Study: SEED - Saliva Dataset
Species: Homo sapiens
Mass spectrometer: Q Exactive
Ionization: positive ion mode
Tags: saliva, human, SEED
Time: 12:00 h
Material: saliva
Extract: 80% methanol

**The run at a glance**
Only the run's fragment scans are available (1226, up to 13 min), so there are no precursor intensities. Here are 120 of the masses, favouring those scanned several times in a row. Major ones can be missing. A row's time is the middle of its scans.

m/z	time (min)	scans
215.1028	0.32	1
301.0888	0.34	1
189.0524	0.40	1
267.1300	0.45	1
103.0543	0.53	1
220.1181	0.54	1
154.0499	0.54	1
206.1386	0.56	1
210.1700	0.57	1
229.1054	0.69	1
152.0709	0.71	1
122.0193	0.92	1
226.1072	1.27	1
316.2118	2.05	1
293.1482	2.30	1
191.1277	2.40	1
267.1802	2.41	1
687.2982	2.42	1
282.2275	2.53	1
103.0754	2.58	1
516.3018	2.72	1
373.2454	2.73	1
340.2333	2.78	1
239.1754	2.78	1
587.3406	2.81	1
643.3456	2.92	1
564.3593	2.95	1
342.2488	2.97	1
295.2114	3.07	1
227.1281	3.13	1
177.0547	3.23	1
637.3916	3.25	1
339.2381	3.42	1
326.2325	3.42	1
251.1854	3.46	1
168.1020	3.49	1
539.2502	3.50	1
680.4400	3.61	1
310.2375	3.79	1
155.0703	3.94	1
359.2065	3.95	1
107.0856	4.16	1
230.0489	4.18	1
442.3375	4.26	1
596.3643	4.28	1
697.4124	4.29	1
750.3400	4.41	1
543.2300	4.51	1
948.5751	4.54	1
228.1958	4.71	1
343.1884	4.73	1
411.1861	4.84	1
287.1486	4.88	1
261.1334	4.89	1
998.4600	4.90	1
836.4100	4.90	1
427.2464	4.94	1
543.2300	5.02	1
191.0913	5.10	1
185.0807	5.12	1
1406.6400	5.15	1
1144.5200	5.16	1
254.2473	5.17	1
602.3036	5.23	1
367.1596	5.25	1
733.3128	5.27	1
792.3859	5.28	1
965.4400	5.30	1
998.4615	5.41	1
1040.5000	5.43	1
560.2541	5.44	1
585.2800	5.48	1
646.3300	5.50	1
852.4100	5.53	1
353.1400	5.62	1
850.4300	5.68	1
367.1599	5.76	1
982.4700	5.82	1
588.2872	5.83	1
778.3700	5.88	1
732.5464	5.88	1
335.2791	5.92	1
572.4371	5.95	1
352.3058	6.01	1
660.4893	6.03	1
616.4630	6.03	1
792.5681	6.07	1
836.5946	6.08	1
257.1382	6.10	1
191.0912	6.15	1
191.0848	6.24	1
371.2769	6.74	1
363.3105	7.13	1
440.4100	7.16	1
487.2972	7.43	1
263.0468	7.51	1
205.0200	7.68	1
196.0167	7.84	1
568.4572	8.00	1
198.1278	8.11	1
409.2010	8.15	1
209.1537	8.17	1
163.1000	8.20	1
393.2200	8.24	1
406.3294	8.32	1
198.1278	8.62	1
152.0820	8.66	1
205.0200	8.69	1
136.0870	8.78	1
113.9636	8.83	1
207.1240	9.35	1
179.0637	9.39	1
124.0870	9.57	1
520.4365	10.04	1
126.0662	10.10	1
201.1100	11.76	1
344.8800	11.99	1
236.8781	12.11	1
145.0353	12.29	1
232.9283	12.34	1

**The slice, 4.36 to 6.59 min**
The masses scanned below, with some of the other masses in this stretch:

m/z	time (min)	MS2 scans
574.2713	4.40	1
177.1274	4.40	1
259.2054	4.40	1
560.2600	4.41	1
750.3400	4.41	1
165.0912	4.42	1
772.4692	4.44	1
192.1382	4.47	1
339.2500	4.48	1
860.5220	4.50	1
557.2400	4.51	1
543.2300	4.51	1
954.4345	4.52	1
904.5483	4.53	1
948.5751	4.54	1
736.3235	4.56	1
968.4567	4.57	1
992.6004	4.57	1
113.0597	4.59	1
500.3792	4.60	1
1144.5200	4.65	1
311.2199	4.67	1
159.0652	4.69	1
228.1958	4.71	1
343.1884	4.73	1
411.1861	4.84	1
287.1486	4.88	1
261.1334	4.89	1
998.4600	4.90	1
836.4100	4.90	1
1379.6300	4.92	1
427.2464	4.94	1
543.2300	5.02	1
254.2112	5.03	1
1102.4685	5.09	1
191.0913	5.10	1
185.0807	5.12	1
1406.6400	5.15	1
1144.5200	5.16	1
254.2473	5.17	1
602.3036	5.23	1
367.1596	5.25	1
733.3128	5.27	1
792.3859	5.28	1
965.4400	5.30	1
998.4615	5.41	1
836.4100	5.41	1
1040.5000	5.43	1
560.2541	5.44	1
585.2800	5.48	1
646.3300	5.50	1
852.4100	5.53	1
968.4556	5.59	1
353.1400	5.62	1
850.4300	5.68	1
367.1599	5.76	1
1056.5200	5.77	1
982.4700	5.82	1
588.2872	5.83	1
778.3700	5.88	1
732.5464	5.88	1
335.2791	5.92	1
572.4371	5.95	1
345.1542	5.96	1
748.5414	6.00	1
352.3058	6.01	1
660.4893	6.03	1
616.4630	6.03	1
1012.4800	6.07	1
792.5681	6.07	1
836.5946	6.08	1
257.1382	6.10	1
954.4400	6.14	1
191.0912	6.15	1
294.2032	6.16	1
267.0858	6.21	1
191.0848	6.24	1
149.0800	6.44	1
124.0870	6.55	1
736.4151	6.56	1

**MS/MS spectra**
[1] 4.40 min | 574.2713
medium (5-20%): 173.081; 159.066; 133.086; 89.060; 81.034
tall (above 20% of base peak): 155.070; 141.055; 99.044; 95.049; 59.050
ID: Ion C23H44NO15+, likely [M+NH4]+ of C23H40O15; structure open.

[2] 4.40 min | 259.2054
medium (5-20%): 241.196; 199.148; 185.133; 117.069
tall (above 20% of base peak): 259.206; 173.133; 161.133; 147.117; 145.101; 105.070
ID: Composition C18H27O+; not identified further. Likely class: Fatty Acyls.

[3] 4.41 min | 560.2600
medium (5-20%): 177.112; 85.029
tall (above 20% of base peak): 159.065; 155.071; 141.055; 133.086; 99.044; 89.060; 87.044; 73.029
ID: Ranked ion formulas (unconfirmed): C28H38N3O9+ 0.27. By mass alone: 155.071 C8H11O3+, 141.055 C7H9O3+, 133.086 C6H13O3+, 89.060 C4H9O2+, 87.044 C4H7O2+.

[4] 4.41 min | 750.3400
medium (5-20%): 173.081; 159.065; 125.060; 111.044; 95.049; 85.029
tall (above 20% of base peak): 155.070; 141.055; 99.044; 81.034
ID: By mass alone: 155.070 C8H11O3+, 141.055 C7H9O3+, 111.044 C6H7O2+, 99.044 C5H7O2+, 81.034 C5H5O+.

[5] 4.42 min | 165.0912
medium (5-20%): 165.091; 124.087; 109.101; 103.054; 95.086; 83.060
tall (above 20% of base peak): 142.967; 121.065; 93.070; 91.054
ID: Composition C10H13O2+; not identified further.

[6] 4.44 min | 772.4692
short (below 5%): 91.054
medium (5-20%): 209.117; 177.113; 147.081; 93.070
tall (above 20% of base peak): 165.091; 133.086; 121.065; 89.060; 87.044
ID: Peaks explained: 165.091 C10H13O2+, 133.086 C6H13O3+, 121.065 C8H9O+, 89.060 C4H9O2+. Likely OCCOCCOCCOCCOCCOCCOCCOCCOCCOCCOCCOCCOCCOCCOCCOc1ccccc1 (C36H66O16, [M+NH4]+). Likely class: Phenol ethers.
Structure candidates for C36H66O16 [M+NH4]+, most likely first: OCCOCCOCCOCCOCCOCCOCCOCCOCCOCCOCCOCCOCCOCCOCCOc1ccccc1 (72%); something else (28%)

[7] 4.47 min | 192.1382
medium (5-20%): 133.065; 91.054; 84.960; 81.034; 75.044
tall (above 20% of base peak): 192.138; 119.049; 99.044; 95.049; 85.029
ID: Composition C12H18NO+; not identified further.

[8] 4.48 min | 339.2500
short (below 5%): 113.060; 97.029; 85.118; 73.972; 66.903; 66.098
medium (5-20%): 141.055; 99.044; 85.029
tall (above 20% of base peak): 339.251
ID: Best ion formula, uncertain: C18H36NaO4+. This scan alone may not settle the call.
Structure candidates for C18H36O4 [M+Na]+, most likely first: 9,10-Dihydroxystearic acid, CCCCCCCCC(O)C(O)CCCCCCCC(=O)O (13%); something else (87%)

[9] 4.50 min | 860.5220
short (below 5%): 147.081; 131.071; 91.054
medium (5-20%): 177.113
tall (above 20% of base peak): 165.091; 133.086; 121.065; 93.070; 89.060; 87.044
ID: By mass alone: 133.086 C6H13O3+, 121.065 C8H9O+, 93.070 C7H9+, 89.060 C4H9O2+, 87.044 C4H7O2+.

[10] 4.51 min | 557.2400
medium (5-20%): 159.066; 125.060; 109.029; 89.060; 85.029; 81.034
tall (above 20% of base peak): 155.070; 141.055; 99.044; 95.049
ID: Ranked ion formulas (unconfirmed): C30H37O10+ 0.16. By mass alone: 155.070 C8H11O3+, 141.055 C7H9O3+, 99.044 C5H7O2+, 95.049 C6H7O+, 89.060 C4H9O2+.

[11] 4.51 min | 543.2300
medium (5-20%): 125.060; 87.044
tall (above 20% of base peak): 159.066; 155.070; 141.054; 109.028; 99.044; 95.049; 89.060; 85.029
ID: Ranked ion formulas (unconfirmed): C23H35N4O11+ 0.12. By mass alone: 155.070 C8H11O3+, 141.054 C7H9O3+, 99.044 C5H7O2+, 89.060 C4H9O2+, 85.029 C4H5O2+.

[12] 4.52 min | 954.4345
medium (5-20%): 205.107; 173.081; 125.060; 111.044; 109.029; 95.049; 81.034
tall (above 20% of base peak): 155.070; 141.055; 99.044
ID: By mass alone: 155.070 C8H11O3+, 141.055 C7H9O3+, 109.029 C6H5O2+, 99.044 C5H7O2+, 95.049 C6H7O+.

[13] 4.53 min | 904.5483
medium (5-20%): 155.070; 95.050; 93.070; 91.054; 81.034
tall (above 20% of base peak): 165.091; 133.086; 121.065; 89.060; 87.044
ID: [M+NH4]+ of C42H78O19; best candidate, uncertain: OCCOCCOCCOCCOCCOCCOCCOCCOCCOCCOCCOCCOCCOCCOCCOCCOCCOCCOc1ccccc1.
Structure candidates for C42H78O19 [M+NH4]+, most likely first: OCCOCCOCCOCCOCCOCCOCCOCCOCCOCCOCCOCCOCCOCCOCCOCCOCCOCCOc1ccccc1 (63%); something else (37%)

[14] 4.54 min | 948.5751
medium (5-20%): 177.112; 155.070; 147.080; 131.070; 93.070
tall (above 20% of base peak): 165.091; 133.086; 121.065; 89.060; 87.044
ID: By mass alone: 165.091 C10H13O2+, 133.086 C6H13O3+, 121.065 C8H9O+, 89.060 C4H9O2+, 87.044 C4H7O2+.

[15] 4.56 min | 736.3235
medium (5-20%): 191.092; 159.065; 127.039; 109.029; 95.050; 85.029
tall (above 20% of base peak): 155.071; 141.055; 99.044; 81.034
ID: Ranked ion formulas (unconfirmed): C29H54NO20+ 0.70. By mass alone: 155.071 C8H11O3+, 141.055 C7H9O3+, 99.044 C5H7O2+, 95.050 C6H7O+, 81.034 C5H5O+.

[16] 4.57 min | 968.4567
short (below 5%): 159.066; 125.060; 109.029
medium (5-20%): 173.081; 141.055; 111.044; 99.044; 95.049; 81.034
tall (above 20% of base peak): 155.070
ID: By mass alone: 173.081 C8H13O4+, 155.070 C8H11O3+, 141.055 C7H9O3+, 99.044 C5H7O2+, 95.049 C6H7O+.

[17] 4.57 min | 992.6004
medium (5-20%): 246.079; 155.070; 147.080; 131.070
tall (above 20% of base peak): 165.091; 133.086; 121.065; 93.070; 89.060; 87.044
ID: By mass alone: 133.086 C6H13O3+, 121.065 C8H9O+, 93.070 C7H9+, 89.060 C4H9O2+, 87.044 C4H7O2+.

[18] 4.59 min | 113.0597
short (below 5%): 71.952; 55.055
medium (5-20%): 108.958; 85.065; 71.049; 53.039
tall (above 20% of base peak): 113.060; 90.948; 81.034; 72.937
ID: Ion C6H9O2+, likely [M+H]+ of C6H8O2; structure open.

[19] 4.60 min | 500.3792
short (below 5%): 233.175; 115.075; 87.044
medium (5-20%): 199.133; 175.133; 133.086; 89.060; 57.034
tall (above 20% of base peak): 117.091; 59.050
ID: Fragment formulas: 199.133 C11H19O3+, 175.133 C9H19O3+, 117.091 C6H13O2+, 89.060 C4H9O2+, 59.050 C3H7O+, 57.034 C3H5O+. Likely PPG (8), CC(O)COC(C)COC(C)COC(C)COC(C)COC(C)COC(C)COC(C)CO (C24H50O9, [M+NH4]+). Likely class: Organooxygen compounds.
Structure candidates for C24H50O9 [M+NH4]+, most likely first: PPG (8), CC(O)COC(C)COC(C)COC(C)COC(C)COC(C)COC(C)COC(C)CO (71%); CC(O)COC(C)COC(C)COC(C)COCC(C)OCC(C)OCC(C)OCC(C)O (6%); something else (23%)

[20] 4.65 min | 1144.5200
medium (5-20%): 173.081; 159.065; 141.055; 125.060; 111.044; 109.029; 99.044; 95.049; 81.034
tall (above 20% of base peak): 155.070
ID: By mass alone: 173.081 C8H13O4+, 155.070 C8H11O3+, 141.055 C7H9O3+, 109.029 C6H5O2+, 99.044 C5H7O2+.

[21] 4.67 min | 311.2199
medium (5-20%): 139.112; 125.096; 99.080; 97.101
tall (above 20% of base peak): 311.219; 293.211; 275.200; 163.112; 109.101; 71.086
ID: Best ion formula, uncertain: C16H32NaO4+. The call may need more than this one scan.

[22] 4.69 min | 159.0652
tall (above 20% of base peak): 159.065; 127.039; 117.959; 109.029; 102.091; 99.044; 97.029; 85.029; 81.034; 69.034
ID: Ion C7H11O4+, likely [M+H]+ of C7H10O4; structure open.

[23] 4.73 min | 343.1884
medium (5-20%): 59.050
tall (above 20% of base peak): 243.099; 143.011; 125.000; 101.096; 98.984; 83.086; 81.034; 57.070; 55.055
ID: Ion C14H32O7P+, likely [M+H]+ of C14H31O7P; structure open. Likely class: Organic phosphoric acids and derivatives.

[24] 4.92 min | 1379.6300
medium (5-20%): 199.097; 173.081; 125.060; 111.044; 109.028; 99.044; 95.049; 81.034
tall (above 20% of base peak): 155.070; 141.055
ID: By mass alone: 155.070 C8H11O3+, 141.055 C7H9O3+, 125.060 C7H9O2+, 111.044 C6H7O2+, 99.044 C5H7O2+.

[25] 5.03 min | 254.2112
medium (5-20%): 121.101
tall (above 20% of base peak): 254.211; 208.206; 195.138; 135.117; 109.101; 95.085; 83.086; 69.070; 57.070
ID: Composition C15H28NO2+; not identified further.

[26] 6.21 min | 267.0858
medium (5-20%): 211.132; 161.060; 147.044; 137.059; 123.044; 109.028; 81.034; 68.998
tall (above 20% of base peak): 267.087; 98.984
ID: By mass alone: 123.044 C7H7O2+, 109.028 C6H5O2+, 81.034 C5H5O+.

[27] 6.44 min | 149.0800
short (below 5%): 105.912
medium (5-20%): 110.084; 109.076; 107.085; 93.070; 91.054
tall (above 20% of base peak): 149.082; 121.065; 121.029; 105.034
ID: Unassigned.

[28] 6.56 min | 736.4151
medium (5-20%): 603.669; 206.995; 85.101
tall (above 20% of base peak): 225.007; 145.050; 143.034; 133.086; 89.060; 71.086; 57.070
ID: By mass alone: 145.050 C6H9O4+, 143.034 C6H7O4+, 89.060 C4H9O2+, 71.086 C5H11+, 57.070 C4H9+.

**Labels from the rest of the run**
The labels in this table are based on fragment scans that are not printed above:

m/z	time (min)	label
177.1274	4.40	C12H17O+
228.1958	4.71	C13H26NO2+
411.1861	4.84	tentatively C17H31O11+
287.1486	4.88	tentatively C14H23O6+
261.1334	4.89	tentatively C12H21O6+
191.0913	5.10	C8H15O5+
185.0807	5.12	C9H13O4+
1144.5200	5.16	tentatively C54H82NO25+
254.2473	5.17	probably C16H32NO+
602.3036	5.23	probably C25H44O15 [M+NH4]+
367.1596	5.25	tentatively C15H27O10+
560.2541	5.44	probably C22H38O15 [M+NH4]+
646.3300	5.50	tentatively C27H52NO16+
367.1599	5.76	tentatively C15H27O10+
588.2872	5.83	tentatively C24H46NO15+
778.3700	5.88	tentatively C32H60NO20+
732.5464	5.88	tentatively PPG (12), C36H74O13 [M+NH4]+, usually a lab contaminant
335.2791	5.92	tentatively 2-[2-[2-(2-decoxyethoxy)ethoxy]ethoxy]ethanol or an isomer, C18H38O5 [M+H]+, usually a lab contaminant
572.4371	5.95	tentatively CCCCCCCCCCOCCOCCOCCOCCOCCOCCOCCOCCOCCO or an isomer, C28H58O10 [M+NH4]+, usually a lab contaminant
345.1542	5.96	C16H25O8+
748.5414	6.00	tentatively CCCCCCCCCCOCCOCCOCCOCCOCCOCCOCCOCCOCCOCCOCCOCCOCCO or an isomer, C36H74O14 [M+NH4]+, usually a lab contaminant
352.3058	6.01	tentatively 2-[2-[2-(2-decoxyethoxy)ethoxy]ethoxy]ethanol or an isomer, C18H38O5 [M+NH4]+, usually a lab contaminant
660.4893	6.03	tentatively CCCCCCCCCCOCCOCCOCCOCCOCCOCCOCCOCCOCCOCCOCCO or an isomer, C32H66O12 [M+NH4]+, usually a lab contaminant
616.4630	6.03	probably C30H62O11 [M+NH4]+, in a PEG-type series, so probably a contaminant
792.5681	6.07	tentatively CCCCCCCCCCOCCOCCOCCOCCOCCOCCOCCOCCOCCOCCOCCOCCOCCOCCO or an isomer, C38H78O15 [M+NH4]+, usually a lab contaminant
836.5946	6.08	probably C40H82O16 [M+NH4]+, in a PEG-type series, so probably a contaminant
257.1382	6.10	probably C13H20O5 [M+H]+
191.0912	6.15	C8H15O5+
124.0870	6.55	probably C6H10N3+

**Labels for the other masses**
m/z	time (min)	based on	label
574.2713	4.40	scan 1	probably C23H40O15 [M+NH4]+
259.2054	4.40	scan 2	C18H27O+
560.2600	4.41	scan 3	unlabelled
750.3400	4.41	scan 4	unlabelled
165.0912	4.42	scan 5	C10H13O2+
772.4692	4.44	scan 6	likely OCCOCCOCCOCCOCCOCCOCCOCCOCCOCCOCCOCCOCCOCCOCCOc1ccccc1, C36H66O16 [M+NH4]+, usually a lab contaminant
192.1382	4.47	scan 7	C12H18NO+
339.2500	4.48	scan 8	tentatively C18H36NaO4+
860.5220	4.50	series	probably an ethoxylated polymer, in a series with steps of C2H4O
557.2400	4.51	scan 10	unlabelled
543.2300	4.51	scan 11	unlabelled
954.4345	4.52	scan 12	unlabelled
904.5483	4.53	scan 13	tentatively OCCOCCOCCOCCOCCOCCOCCOCCOCCOCCOCCOCCOCCOCCOCCOCCOCCOCCOc1ccccc1, C42H78O19 [M+NH4]+, usually a lab contaminant
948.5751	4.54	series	probably an ethoxylated polymer, in a series with steps of C2H4O
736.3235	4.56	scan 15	unlabelled
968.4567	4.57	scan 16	unlabelled
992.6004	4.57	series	probably an ethoxylated polymer, in a series with steps of C2H4O
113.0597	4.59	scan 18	probably C6H8O2 [M+H]+
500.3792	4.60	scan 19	likely PPG (8), C24H50O9 [M+NH4]+, usually a lab contaminant
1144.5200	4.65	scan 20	unlabelled
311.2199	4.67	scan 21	tentatively C16H32NaO4+
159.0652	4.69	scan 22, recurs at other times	probably C7H10O4 [M+H]+ (perhaps background, or a peak's tail)
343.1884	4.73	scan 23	probably C14H31O7P [M+H]+
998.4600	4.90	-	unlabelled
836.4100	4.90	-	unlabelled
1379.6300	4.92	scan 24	unlabelled
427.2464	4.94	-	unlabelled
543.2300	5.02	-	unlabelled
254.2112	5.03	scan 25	C15H28NO2+
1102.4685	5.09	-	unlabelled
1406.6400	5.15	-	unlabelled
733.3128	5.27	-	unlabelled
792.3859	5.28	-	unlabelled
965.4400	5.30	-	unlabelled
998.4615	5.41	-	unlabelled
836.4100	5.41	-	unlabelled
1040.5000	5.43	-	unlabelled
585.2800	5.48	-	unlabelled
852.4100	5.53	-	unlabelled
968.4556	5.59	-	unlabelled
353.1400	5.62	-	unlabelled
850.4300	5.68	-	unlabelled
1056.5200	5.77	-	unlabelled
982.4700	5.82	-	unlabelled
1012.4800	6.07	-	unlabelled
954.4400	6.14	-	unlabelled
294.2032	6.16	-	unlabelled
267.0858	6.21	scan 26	unlabelled
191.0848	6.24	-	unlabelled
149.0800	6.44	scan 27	unlabelled
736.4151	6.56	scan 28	unlabelled